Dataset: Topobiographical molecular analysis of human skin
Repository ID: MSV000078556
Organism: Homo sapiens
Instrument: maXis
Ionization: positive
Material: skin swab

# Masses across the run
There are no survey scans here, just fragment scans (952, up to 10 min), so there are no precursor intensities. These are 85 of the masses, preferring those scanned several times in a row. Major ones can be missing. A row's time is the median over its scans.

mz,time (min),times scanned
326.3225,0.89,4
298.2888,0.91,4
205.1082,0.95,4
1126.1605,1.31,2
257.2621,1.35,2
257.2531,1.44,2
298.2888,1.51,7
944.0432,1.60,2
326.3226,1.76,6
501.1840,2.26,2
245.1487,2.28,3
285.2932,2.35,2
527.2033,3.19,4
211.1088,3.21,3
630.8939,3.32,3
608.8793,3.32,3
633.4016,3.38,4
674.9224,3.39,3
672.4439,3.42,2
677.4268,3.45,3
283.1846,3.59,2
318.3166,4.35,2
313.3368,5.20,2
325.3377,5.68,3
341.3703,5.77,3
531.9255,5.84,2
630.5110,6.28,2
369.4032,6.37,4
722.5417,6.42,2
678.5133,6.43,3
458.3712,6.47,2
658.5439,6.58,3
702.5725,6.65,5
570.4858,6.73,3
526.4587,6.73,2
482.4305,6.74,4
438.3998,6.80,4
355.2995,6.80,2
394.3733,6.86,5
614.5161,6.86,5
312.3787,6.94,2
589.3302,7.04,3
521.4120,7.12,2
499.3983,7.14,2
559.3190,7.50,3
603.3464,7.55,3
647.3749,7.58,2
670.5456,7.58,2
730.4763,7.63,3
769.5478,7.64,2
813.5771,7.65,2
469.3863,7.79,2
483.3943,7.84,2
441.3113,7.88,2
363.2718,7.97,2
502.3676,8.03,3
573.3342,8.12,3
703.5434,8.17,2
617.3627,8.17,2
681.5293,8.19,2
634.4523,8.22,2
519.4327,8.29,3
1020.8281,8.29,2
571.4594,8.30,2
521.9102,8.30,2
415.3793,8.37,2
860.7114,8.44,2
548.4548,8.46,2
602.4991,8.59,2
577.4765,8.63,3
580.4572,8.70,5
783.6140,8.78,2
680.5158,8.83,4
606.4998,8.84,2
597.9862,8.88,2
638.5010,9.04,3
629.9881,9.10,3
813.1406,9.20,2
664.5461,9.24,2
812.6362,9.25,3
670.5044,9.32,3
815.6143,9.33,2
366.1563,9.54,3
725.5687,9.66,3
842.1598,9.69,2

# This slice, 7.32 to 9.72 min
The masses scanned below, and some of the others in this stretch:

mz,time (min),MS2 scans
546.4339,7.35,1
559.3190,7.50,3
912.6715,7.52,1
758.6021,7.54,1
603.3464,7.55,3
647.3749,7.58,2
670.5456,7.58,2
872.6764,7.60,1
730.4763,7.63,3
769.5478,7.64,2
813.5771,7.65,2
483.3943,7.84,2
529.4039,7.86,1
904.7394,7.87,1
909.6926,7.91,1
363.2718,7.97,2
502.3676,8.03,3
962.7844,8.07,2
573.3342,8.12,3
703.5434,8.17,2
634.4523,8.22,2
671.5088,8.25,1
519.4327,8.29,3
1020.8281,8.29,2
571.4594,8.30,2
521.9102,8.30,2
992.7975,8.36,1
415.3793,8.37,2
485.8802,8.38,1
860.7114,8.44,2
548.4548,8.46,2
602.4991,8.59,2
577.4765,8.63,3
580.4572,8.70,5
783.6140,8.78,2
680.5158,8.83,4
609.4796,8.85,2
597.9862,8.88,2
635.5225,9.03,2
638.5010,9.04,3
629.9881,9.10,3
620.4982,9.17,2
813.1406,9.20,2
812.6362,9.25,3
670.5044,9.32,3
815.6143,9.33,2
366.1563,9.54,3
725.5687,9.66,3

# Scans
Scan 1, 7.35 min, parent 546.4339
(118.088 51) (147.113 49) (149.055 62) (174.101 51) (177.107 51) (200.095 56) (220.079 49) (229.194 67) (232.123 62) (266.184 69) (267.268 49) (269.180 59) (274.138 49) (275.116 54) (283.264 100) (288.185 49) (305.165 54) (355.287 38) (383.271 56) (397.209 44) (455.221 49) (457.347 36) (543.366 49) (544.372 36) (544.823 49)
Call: Best ion formula, uncertain: C30H60NO7+. This scan alone may not settle the call.

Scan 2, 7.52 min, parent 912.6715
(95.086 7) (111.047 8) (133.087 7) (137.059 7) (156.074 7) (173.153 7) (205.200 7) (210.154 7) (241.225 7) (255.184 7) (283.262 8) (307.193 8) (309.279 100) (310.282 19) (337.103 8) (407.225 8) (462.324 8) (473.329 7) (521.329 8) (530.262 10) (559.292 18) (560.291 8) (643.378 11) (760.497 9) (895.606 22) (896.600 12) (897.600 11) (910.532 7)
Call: Best ion formula, uncertain: C49H96NNaO10P+. This ion alone may not settle the call. (p = 0.50).
Fragment ions:
- m/z 95.086 C7H11+
- m/z 137.059 C8H9O2+
- m/z 173.153 C10H21O2+
- m/z 283.262 C18H35O2+
- m/z 309.279 C20H37O2+
- m/z 559.292 C26H49NaO9P+
- m/z 560.291 C25H48NNaO9P+
- m/z 760.497 C38H76NNaO10P+ (loss of C11H20)

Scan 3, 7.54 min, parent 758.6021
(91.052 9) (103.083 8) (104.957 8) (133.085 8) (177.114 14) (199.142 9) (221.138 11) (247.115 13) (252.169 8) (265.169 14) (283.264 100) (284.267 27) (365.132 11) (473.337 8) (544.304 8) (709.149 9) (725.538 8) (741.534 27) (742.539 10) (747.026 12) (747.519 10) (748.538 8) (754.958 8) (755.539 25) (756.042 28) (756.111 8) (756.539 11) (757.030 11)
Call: Best ion formula, uncertain: C43H85NO7P+. This scan alone may not settle the call.

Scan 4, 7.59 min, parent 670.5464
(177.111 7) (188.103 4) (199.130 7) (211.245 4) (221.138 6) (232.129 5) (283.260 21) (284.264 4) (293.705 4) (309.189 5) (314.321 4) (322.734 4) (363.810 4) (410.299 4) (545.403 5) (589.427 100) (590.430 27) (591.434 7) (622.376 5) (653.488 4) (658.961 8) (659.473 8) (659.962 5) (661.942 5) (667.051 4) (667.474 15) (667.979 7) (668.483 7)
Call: Best ion formula, uncertain: C35H76NO10+. Much of the strong signal is not assigned to this ion.

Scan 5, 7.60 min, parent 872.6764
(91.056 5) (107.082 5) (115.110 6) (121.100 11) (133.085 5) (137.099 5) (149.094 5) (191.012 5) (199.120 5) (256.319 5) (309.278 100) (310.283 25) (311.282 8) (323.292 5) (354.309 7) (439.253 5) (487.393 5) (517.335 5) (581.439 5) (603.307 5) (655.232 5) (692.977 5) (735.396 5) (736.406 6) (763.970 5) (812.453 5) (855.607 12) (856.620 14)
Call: Best ion formula, uncertain: C49H95NO9P+. This ion alone may not settle the call. (p = 0.56).
Fragment ions:
- m/z 115.110 C7H15O+
- m/z 121.100 C9H13+
- m/z 149.094 C10H13O+
- m/z 309.278 C20H37O2+
- m/z 323.292 C21H39O2+

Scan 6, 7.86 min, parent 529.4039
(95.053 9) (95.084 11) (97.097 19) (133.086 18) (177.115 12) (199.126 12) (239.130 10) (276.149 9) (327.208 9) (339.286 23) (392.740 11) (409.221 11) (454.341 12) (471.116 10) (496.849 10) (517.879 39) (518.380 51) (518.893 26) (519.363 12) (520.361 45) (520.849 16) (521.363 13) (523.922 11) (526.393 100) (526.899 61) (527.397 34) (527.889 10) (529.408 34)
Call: Best ion formula, uncertain: C28H58NaO7+. This ion alone may not settle the call. Much of the strong signal is not assigned to this ion.

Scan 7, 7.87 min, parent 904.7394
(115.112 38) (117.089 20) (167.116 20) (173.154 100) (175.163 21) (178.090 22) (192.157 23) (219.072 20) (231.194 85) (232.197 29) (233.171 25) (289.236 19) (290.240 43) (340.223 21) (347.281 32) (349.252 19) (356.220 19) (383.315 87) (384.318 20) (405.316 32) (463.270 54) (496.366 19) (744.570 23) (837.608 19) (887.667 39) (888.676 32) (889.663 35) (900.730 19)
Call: Best ion formula, uncertain: C58H98NO6+. (p = 0.81).
Fragment ions:
- m/z 115.112 C7H15O+
- m/z 117.089 C6H13O2+
- m/z 173.154 C10H21O2+
- m/z 192.157 C9H22NO3+
- m/z 231.194 C13H27O3+
- m/z 233.171 C12H25O4+
- m/z 289.236 C16H33O4+
- m/z 340.223 C22H30NO2+
- m/z 356.220 C22H30NO3+
- m/z 383.315 C23H43O4+

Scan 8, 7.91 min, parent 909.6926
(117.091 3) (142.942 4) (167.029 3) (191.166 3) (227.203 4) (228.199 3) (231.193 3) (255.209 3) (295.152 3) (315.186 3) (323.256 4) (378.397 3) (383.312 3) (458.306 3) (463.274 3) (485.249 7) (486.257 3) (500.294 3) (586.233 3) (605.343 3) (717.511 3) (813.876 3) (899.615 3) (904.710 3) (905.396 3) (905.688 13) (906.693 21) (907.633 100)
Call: Best ion formula, uncertain: C58H94NaO6+. This ion alone may not settle the call. Much of the strong signal is not assigned to this ion.

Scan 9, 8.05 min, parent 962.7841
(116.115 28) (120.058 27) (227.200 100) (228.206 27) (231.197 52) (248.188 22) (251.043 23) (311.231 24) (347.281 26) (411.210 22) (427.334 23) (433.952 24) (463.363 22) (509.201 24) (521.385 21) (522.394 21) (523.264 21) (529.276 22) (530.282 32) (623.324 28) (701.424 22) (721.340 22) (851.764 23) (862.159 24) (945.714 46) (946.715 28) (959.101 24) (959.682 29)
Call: Best ion formula, uncertain: C54H108NO12+. This ion alone may not settle the call.

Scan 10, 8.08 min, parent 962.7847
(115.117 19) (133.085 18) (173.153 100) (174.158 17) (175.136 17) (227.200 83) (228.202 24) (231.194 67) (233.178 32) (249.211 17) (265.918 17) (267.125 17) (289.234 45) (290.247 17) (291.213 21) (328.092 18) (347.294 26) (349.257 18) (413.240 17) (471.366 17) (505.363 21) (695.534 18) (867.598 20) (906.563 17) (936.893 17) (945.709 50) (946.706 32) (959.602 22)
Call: Best ion formula, uncertain: C54H108NO12+. This ion alone may not settle the call. (p = 0.53).
Fragment ions:
- m/z 173.153 C10H21O2+
- m/z 227.200 C14H27O2+
- m/z 231.194 C13H27O3+
- m/z 289.234 C16H33O4+
- m/z 290.247 C19H32NO+
- m/z 291.213 C15H31O5+
- m/z 347.294 C23H39O2+
- m/z 349.257 C18H37O6+
- m/z 471.366 C27H51O6+
- m/z 505.363 C34H49O3+
- m/z 695.534 C37H75O11+

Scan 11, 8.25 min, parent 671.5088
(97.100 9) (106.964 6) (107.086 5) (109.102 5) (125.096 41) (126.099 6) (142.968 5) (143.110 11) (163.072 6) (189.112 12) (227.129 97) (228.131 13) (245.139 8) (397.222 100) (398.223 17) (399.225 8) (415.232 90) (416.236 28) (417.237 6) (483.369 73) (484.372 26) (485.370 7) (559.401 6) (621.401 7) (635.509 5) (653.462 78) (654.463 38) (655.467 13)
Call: Best ion formula, uncertain: C38H71O9+. (p = 0.54).
Fragment ions:
- m/z 97.100 C7H13+
- m/z 107.086 C8H11+
- m/z 109.102 C8H13+
- m/z 125.096 C8H13O+
- m/z 189.112 C9H17O4+
- m/z 227.129 C12H19O4+
- m/z 245.139 C12H21O5+
- m/z 415.232 C21H35O8+
- m/z 483.369 C28H51O6+ (loss of C10H20O3)

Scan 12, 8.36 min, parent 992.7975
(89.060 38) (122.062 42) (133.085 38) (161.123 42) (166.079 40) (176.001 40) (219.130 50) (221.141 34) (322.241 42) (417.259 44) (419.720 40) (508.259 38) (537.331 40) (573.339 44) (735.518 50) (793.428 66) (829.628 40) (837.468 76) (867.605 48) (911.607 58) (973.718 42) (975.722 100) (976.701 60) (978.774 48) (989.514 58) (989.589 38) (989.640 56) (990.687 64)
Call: Best ion formula, uncertain: C61H111KNO6+. This ion alone may not settle the call.

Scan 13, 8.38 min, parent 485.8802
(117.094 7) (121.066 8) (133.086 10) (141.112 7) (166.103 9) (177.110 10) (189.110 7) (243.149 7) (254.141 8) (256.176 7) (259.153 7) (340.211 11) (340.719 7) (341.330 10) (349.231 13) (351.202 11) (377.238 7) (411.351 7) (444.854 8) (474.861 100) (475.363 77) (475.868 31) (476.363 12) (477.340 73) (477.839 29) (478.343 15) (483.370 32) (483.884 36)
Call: Reads as metal adduct ion. (p = 0.52)

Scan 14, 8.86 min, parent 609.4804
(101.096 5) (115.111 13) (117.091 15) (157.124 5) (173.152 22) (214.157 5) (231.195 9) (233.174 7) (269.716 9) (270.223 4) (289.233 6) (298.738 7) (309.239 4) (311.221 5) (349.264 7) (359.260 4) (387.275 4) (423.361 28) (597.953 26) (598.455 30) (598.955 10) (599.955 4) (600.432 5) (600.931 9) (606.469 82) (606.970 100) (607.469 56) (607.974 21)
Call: Best ion formula, uncertain: C35H65N2O6+. This ion alone may not settle the call.

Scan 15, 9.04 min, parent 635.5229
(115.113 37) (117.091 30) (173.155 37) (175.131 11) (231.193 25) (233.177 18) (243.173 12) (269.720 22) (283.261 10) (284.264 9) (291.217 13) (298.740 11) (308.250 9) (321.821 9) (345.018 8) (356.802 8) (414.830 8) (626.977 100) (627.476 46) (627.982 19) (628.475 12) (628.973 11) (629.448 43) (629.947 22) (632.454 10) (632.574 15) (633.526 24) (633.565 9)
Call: Best ion formula, uncertain: C39H71O6+. This scan alone may not settle the call.

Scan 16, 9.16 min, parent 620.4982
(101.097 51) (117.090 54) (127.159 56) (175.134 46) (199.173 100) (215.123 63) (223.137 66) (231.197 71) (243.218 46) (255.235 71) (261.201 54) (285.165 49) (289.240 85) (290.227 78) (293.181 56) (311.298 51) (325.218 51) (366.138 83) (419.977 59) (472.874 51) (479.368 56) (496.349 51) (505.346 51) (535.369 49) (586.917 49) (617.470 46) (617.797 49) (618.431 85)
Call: Best ion formula, uncertain: C36H71KNO4+. This ion alone may not settle the call.

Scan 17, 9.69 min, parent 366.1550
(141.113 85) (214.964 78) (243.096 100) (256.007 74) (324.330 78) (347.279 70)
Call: Best ion formula, uncertain: C16H25NNaO7+. This ion alone may not settle the call.

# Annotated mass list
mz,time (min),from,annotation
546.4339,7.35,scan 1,tentatively C30H60NO7+
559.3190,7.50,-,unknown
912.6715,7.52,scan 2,tentatively C49H96NNaO10P+
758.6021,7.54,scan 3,tentatively C43H85NO7P+
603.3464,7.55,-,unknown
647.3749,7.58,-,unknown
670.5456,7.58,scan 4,tentatively C35H76NO10+ (the spectrum may be mixed)
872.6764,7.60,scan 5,tentatively C49H95NO9P+
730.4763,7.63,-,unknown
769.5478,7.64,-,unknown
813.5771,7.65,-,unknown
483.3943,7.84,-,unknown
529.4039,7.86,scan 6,tentatively C28H58NaO7+ (the spectrum may be mixed)
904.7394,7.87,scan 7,tentatively C58H98NO6+
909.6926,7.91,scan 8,tentatively C58H94NaO6+ (the spectrum may be mixed)
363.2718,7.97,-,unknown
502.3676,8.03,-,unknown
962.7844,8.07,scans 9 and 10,tentatively C54H108NO12+
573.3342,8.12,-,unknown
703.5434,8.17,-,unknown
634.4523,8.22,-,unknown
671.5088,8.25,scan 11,tentatively C38H71O9+
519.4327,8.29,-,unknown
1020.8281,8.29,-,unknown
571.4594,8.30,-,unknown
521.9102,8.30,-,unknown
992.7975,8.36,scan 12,tentatively C61H111KNO6+
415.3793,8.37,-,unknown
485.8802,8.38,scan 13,probably a metal adduct ion
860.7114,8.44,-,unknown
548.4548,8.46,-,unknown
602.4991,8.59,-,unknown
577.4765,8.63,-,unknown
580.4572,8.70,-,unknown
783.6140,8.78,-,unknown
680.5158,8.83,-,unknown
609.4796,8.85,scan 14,tentatively C35H65N2O6+
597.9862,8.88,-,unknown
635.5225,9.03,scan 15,tentatively C39H71O6+
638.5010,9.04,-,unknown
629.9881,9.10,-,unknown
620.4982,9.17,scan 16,tentatively C36H71KNO4+
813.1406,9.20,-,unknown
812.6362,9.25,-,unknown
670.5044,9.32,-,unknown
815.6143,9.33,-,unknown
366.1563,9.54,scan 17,tentatively C16H25NNaO7+
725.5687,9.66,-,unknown